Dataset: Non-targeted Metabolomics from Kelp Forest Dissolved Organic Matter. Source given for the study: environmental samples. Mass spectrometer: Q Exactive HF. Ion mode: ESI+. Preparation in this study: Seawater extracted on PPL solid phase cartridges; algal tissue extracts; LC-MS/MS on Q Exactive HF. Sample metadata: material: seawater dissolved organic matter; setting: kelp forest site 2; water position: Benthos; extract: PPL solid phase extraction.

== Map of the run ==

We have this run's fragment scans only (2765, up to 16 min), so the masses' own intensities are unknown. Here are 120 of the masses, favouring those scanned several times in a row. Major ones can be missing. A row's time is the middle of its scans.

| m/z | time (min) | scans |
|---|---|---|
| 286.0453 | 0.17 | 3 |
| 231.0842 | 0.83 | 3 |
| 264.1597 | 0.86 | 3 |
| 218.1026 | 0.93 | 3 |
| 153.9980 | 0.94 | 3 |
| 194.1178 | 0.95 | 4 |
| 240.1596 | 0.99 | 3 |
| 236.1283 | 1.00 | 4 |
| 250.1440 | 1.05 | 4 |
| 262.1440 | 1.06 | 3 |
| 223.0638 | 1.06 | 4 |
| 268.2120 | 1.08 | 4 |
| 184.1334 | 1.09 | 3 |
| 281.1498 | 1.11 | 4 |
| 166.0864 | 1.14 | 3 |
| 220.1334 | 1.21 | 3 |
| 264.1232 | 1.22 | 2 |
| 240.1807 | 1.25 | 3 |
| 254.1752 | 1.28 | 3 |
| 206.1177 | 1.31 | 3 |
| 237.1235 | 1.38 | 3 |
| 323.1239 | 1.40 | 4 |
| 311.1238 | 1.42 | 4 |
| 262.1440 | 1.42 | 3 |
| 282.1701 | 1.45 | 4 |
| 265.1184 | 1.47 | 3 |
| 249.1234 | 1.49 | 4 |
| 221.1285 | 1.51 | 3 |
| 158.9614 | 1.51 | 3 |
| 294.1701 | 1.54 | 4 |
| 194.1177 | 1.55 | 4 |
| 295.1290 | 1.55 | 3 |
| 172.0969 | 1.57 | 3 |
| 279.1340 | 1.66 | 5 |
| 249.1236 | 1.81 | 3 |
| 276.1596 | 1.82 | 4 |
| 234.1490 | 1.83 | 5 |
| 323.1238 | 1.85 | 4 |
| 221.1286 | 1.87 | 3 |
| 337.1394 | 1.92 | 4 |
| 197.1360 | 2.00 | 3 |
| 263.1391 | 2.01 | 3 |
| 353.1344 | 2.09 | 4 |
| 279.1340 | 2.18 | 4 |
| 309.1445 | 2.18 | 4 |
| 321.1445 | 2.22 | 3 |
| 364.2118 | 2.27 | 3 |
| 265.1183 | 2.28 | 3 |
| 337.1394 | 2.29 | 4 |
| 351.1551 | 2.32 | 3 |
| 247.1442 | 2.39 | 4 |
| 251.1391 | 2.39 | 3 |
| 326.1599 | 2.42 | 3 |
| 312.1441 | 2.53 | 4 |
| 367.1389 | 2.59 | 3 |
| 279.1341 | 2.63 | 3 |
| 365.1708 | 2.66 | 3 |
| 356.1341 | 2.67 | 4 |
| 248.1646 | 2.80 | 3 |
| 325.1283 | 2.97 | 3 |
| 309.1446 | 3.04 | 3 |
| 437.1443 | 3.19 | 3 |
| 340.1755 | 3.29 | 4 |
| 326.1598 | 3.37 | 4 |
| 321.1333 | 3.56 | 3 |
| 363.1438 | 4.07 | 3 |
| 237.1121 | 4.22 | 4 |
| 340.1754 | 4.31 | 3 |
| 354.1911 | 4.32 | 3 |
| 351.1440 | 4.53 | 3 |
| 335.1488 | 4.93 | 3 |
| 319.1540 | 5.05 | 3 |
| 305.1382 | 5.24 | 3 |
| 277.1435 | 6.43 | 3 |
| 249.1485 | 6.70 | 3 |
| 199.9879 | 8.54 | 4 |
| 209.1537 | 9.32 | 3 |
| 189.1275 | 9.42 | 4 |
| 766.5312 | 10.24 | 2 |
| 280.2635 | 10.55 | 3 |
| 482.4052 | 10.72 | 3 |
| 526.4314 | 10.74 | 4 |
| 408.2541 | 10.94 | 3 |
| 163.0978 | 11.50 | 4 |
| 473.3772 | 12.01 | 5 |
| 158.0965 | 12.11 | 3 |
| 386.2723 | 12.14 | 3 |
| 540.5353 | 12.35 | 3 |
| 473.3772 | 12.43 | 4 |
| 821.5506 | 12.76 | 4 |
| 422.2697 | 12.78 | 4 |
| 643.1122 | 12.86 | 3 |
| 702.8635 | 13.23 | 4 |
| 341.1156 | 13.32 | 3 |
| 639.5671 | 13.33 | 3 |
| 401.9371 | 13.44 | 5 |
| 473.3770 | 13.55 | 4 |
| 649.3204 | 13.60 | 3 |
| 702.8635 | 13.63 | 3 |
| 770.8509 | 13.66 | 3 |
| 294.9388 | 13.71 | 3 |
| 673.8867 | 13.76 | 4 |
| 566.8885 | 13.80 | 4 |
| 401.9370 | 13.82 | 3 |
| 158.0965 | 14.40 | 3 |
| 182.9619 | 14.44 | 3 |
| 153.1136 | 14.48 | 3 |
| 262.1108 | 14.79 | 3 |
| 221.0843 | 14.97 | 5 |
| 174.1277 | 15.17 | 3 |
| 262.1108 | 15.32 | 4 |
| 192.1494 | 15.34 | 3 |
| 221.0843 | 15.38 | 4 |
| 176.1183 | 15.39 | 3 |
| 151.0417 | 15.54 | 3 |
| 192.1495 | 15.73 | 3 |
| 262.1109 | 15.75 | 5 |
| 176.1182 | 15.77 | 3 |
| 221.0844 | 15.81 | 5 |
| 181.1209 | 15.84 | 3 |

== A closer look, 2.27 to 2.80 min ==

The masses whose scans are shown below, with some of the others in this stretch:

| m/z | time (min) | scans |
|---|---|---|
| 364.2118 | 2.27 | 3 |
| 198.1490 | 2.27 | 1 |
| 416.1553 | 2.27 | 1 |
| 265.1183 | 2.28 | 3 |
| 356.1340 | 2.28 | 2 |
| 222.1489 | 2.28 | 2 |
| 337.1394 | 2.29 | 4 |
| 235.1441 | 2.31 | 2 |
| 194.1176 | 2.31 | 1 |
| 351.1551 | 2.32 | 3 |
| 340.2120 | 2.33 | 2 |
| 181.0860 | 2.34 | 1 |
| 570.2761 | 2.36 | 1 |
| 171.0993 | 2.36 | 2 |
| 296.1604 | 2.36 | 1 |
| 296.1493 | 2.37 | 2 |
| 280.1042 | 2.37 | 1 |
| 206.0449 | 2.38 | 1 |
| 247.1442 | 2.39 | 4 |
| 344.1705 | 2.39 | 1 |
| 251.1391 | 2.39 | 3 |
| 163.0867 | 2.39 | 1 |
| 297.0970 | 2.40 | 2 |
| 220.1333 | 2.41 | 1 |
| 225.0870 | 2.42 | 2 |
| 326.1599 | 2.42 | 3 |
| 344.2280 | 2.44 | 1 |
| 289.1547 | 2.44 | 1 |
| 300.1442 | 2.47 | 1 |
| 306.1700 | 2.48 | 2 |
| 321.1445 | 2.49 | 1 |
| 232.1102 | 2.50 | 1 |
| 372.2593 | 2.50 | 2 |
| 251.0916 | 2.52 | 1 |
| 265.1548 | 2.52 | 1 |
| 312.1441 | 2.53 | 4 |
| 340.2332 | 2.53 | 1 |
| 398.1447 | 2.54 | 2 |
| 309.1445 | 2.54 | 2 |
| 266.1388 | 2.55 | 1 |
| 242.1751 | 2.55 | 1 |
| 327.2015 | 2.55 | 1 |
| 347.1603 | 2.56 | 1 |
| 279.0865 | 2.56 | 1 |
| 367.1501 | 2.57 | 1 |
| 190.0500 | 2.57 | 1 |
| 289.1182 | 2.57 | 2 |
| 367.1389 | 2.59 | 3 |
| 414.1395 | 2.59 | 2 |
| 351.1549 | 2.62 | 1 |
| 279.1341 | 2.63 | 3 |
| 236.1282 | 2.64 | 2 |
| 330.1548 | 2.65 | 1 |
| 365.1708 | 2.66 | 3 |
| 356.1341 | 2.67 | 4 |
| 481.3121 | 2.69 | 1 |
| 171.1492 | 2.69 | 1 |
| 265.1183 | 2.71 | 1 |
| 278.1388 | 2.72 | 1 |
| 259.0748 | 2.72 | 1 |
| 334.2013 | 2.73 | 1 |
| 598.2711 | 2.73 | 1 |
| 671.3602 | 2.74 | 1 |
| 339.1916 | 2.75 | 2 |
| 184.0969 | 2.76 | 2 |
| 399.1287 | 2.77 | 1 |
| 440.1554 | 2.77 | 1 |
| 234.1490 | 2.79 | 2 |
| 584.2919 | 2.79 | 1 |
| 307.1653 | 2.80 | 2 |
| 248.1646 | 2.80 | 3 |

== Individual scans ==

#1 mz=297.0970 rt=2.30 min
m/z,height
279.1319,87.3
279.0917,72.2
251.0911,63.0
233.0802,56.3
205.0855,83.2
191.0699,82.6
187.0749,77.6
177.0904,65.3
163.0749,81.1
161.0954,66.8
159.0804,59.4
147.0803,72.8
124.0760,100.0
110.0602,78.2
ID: Neutral losses: CH2O2 to 251.0911. C14H17O7+; most likely C14H16O7 as [M+H]+. No structure assigned. This scan alone may not settle the call. Estimated probability 0.73.

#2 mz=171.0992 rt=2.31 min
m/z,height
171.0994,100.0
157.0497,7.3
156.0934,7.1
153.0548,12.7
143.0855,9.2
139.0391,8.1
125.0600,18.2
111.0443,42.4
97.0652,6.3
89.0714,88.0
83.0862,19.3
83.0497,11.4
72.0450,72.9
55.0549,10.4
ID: Low-mass fragments fit 125.0600 C7H9O2+, 111.0443 C6H7O2+, 97.0652 C6H9O+.

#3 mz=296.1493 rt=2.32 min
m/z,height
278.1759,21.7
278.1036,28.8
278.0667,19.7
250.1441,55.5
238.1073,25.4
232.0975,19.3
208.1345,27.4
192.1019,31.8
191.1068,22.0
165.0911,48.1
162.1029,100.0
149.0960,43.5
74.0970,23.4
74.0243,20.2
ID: Neutral losses: CH2O2 to 250.1441. Low-mass fragments fit 162.1029 C9H12N3+, 74.0970 C4H12N+, 74.0243 C2H4NO2+.

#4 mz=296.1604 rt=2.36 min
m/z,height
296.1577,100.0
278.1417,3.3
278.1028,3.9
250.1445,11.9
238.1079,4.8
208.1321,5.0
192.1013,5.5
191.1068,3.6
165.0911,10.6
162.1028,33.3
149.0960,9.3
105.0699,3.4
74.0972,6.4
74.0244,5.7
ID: Low-mass fragments fit 162.1028 C9H12N3+, 149.0960 C10H13O+, 105.0699 C8H9+. Candidate ion formulas, none certain: C14H22N3O4+, score 0.40.

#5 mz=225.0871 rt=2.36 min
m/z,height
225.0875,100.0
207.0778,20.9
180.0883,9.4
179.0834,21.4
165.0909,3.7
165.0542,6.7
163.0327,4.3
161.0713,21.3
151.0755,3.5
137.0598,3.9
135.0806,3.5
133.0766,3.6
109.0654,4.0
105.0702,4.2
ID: Neutral losses: H2O to 207.0778, CH2O2 + H2O to 161.0713. Assigned product ions: 207.0778 C10H11N2O3+, 161.0713 C9H9N2O+. C10H13N2O4+; most likely C10H12N2O4 as [M+H]+. No structure assigned. Estimated probability 0.89.

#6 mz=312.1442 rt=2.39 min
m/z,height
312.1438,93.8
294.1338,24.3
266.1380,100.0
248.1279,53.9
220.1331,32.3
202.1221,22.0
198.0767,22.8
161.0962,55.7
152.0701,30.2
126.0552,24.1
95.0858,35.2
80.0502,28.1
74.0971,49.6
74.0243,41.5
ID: Neutral losses: H2O to 294.1338, CH2O2 + H2O to 248.1279. Peaks explained: 248.1279 C14H18NO3+, 161.0962 C11H13O+. C15H22NO6+; most likely C15H21NO6 as [M+H]+. No structure assigned. Estimated probability 0.76.
Ranked candidates for C15H21NO6 [M+H]+:
  Domoic acid, CC(=CC=CC(C)C(=O)O)C1CNC(C(=O)O)C1CC(=O)O 36%
  none of these 64%

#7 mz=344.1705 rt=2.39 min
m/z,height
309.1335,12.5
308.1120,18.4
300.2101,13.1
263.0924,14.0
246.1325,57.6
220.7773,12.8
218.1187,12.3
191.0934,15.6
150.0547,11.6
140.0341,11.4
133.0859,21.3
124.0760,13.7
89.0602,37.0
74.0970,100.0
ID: Neutral losses: H2O + NH3 to 309.1335. Assigned product ions: 133.0859 C6H13O3+, 89.0602 C4H9O2+, 74.0970 C4H12N+. Tentative composition C16H26NO7+. Estimated probability 0.57.

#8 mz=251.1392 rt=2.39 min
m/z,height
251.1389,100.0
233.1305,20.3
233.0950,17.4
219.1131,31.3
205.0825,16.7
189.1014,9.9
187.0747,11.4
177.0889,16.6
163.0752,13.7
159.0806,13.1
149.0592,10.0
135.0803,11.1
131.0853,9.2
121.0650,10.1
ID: Neutral losses: CH4O to 219.1131. Assigned product ions: 219.1131 C12H15N2O2+, 163.0752 C10H11O2+, 159.0806 C11H11O+, 135.0803 C9H11O+. Tentative composition C13H19N2O3+. Estimated probability 0.89.

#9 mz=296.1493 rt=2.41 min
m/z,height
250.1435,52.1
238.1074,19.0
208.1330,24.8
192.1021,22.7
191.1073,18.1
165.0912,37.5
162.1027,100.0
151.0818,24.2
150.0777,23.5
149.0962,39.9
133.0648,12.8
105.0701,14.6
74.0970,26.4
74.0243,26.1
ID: Neutral losses: CH2O2 to 250.1435. Low-mass fragments fit 162.1027 C9H12N3+, 150.0777 C6H8N5+, 149.0962 C10H13O+, 74.0970 C4H12N+, 74.0243 C2H4NO2+.

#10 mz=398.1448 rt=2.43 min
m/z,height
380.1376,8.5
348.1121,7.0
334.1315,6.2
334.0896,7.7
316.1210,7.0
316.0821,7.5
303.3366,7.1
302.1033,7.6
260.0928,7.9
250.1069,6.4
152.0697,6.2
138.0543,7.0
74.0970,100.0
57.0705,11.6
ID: Low-mass fragments fit 74.0970 C4H12N+.

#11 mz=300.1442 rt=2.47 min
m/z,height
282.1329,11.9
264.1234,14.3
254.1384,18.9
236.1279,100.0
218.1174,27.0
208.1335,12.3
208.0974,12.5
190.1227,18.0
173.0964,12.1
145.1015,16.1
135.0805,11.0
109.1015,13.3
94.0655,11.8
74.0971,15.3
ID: Neutral losses: 2 H2O to 264.1234, CH2O2 to 254.1384, CH2O2 + H2O to 236.1279. Assigned ions: 254.1384 C13H20NO4+, 236.1279 C13H18NO3+, 218.1174 C13H16NO2+, 190.1227 C12H16NO+, 145.1015 C11H13+, 74.0971 C4H12N+. C14H22NO6+; most likely C14H21NO6 as [M+H]+. No structure assigned. Estimated probability 0.78.

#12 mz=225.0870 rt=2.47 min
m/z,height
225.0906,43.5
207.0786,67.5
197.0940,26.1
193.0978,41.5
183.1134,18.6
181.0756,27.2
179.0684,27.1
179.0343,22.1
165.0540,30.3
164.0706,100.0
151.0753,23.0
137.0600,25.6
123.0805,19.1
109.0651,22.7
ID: Peaks explained: 164.0706 C9H10NO2+, 137.0600 C8H9O2+. C10H13N2O4+; most likely C10H12N2O4 as [M+H]+. No structure assigned. Estimated probability 0.78.

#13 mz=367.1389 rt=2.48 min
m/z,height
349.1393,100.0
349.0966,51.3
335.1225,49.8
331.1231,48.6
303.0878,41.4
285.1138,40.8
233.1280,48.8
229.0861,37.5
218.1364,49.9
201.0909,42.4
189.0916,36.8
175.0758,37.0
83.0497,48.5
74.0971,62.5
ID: Low-mass fragments fit 83.0497 C5H7O+.

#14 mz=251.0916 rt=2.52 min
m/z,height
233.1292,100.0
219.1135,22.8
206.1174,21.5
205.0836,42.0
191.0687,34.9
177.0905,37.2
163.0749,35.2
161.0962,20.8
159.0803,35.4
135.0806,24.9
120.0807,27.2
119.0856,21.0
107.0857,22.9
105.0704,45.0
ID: Low-mass fragments fit 135.0806 C9H11O+, 120.0807 C8H10N+, 119.0856 C9H11+, 107.0857 C8H11+, 105.0704 C8H9+. Possible markers: 120.0807 (phenylalanine immonium).

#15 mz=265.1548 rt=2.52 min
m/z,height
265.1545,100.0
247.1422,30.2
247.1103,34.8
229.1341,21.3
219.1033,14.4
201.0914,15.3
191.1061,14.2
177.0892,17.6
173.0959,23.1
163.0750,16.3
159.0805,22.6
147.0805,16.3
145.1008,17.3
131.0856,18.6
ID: Neutral losses: 2 H2O to 229.1341. Tentative composition C14H21N2O3+. This scan alone may not settle the call. Estimated probability 0.83.

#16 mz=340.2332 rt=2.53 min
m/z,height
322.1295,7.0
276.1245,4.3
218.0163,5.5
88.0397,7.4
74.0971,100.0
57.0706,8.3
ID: Low-mass fragments fit 88.0397 C3H6NO2+, 74.0971 C4H12N+. Candidate ion formulas, none certain: C15H34NO7+, score 0.10.

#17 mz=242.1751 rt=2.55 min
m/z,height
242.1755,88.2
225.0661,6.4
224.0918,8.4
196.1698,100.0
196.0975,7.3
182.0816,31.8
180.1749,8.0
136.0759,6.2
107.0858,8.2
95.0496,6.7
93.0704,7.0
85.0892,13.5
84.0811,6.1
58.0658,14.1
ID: Neutral losses: CH2O2 to 196.1698. Fragment formulas: 196.1698 C12H22NO+, 107.0858 C8H11+, 58.0658 C3H8N+. C13H24NO3+; most likely C13H23NO3 as [M+H]+. No structure assigned. Estimated probability 0.83.

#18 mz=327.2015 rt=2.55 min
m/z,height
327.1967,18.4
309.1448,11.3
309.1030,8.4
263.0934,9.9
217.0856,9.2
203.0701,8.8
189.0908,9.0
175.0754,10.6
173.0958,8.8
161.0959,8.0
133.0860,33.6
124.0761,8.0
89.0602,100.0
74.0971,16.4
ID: Fragment formulas: 175.0754 C11H11O2+, 173.0958 C12H13O+, 133.0860 C6H13O3+, 89.0602 C4H9O2+. Tentatively heptaethylene glycol, OCCOCCOCCOCCOCCOCCOCCO (C14H30O8, [M+H]+). Estimated probability 0.62. Class: Organooxygen compounds.
Ranked candidates for C14H30O8 [M+H]+:
  heptaethylene glycol, OCCOCCOCCOCCOCCOCCOCCO 62%
  none of these 38%

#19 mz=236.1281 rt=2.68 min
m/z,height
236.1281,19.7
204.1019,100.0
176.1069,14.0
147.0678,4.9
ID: Neutral losses: CH4O to 204.1019, C2H4O2 to 176.1069. Peaks explained: 204.1019 C12H14NO2+, 176.1069 C11H14NO+. C13H18NO3+; most likely C13H17NO3 as [M+H]+. No structure assigned. Estimated probability 0.88.

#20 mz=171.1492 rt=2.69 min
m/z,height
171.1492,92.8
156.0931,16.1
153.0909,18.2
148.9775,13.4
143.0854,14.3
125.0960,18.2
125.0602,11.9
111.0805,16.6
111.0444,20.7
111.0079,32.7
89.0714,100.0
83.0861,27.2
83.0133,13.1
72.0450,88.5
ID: Assigned product ions: 89.0714 C3H9N2O+, 83.0861 C6H11+, 72.0450 C3H6NO+. C9H19N2O+; most likely C9H18N2O as [M+H]+. No structure assigned. Estimated probability 0.91.

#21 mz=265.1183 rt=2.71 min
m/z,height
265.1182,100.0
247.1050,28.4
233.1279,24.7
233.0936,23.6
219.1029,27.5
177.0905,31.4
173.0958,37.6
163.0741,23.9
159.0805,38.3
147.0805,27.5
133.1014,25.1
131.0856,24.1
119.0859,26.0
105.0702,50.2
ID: Fragment formulas: 173.0958 C12H13O+, 159.0805 C11H11O+, 105.0702 C8H9+. The ion is C13H17N2O4+. Estimated probability 0.98.

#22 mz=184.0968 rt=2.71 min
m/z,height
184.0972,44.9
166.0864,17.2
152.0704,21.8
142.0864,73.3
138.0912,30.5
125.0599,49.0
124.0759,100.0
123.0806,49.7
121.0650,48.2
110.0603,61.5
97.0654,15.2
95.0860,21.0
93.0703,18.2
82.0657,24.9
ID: Assigned product ions: 142.0864 C7H12NO2+, 125.0599 C7H9O2+, 124.0759 C7H10NO+, 123.0806 C8H11O+, 121.0650 C8H9O+, 110.0603 C6H8NO+. The ion is C9H14NO3+. Estimated probability 1.00.

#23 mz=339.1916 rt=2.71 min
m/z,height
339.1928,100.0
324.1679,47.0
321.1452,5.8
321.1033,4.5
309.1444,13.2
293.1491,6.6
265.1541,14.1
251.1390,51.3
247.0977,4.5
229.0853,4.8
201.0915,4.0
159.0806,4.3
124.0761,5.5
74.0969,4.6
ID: Tentative composition C17H27N2O5+. This scan alone may not settle the call. Estimated probability 0.77.

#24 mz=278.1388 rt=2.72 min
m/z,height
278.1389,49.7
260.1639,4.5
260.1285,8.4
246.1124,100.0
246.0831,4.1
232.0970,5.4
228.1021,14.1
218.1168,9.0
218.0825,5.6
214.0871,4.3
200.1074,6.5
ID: Assigned product ions: 260.1285 C15H18NO3+, 246.1124 C14H16NO3+, 232.0970 C13H14NO3+, 228.1021 C14H14NO2+, 218.0825 C12H12NO3+, 200.1074 C13H14NO+. C15H20NO4+; most likely C15H19NO4 as [M+H]+. No structure assigned. Estimated probability 0.83.

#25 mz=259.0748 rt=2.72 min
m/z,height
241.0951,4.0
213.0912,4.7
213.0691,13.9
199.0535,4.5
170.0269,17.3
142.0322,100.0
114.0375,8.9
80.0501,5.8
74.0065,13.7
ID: Neutral losses: CH2O2 to 213.0691. Assigned ions: 213.0691 C9H13N2O2S+, 170.0269 C7H8NO2S+, 142.0322 C6H8NOS+, 114.0375 C5H8NS+, 80.0501 C5H6N+, 74.0065 C2H4NS+. C10H15N2O4S+; most likely C10H14N2O4S as [M+H]+. No structure assigned. Estimated probability 0.86.

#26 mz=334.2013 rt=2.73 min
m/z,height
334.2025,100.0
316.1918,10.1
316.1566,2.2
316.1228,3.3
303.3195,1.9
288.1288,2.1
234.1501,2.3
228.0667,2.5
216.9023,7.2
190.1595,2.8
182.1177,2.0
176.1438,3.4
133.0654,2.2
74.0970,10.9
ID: Fragments: 316.1918 C19H26NO3+, 176.1438 C12H18N+, 74.0970 C4H12N+. The ion is C19H28NO4+. Estimated probability 0.99.

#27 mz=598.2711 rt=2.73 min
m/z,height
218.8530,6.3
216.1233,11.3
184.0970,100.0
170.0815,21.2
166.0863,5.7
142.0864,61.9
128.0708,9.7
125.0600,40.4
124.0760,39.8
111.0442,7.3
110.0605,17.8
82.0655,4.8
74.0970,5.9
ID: Assigned product ions: 184.0970 C9H14NO3+, 142.0864 C7H12NO2+, 125.0600 C7H9O2+, 124.0760 C7H10NO+. Tentative composition C25H44NO15+. Estimated probability 0.54.

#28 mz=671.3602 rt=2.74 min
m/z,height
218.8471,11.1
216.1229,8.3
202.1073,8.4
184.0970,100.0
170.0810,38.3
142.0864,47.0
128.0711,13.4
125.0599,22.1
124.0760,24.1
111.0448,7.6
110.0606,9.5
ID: Low-mass fragments fit 142.0864 C7H12NO2+, 128.0711 C6H10NO2+, 125.0599 C7H9O2+, 124.0760 C7H10NO+, 110.0606 C6H8NO+.

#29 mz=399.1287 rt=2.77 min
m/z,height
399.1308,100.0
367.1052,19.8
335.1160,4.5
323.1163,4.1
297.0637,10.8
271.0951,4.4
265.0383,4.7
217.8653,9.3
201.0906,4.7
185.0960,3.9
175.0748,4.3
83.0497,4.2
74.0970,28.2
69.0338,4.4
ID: Tentative composition C18H23O10+. This ion alone may not settle the call.

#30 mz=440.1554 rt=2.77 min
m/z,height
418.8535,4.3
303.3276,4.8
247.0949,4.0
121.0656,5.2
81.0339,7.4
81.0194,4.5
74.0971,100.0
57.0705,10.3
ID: Low-mass fragments fit 81.0339 C5H5O+, 74.0971 C4H12N+.

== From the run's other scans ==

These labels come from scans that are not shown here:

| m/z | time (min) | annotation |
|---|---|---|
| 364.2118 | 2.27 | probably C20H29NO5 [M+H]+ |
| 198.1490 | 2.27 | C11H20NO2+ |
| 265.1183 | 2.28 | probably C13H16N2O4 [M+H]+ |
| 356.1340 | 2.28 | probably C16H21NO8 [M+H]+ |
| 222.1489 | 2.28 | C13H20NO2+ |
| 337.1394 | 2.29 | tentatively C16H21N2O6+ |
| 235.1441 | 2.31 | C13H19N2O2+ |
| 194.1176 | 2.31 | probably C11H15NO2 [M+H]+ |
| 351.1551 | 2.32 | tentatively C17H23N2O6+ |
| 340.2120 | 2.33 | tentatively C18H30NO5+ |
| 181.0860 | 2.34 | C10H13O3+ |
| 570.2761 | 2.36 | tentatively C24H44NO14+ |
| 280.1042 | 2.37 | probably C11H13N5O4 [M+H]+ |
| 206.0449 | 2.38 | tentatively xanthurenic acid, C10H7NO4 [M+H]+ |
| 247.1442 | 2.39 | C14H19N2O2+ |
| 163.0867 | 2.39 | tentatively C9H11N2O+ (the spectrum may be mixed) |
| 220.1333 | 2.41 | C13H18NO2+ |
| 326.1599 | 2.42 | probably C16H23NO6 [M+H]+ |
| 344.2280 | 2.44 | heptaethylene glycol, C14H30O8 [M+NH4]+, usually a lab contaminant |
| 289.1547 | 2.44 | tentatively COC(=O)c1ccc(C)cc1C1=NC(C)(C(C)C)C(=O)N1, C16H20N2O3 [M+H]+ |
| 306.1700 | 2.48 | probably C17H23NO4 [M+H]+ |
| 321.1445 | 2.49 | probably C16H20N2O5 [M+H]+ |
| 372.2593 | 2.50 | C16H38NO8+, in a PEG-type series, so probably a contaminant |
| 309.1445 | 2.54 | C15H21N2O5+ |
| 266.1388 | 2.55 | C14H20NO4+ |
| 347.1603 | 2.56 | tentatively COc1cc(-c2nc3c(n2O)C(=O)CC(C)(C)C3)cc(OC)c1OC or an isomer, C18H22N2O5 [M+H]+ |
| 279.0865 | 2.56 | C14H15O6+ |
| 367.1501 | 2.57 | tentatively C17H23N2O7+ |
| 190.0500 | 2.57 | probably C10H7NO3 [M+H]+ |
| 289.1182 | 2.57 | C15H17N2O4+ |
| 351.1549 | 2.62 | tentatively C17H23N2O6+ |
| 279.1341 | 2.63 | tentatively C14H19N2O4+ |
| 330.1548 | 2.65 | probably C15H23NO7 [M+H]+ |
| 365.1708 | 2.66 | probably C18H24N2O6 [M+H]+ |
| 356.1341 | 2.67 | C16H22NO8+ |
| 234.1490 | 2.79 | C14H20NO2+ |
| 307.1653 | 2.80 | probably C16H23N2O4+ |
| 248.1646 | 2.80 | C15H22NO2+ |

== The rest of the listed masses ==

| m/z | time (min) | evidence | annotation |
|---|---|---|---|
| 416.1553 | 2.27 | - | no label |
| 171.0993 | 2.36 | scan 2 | no label |
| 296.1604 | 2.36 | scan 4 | no label |
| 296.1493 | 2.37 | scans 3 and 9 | no label |
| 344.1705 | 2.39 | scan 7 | tentatively C16H26NO7+ |
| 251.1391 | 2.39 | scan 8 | tentatively C13H19N2O3+ |
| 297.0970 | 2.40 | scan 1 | probably C14H16O7 [M+H]+ |
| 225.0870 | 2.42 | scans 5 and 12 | probably C10H12N2O4 [M+H]+ |
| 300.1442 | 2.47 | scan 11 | probably C14H21NO6 [M+H]+ |
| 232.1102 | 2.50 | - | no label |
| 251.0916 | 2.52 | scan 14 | no label |
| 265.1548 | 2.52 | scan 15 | tentatively C14H21N2O3+ |
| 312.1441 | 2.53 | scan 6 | probably C15H21NO6 [M+H]+ |
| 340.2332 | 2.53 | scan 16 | no label |
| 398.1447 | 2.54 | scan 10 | no label |
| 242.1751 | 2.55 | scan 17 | probably C13H23NO3 [M+H]+ |
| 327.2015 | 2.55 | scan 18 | tentatively heptaethylene glycol, C14H30O8 [M+H]+, usually a lab contaminant |
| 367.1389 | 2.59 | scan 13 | no label |
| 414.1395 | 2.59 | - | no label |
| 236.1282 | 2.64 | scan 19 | probably C13H17NO3 [M+H]+ |
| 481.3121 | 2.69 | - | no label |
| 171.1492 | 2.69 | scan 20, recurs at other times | probably C9H18N2O [M+H]+ (perhaps background, or a peak's tail) |
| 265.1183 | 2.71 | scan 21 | C13H17N2O4+ |
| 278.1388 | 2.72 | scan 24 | probably C15H19NO4 [M+H]+ |
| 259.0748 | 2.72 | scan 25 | probably C10H14N2O4S [M+H]+ |
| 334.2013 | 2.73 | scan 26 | C19H28NO4+ |
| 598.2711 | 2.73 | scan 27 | tentatively C25H44NO15+ |
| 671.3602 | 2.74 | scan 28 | no label |
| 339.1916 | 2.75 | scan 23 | tentatively C17H27N2O5+ |
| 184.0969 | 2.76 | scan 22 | C9H14NO3+ |
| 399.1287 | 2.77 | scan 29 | tentatively C18H23O10+ |
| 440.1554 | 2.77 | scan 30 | no label |
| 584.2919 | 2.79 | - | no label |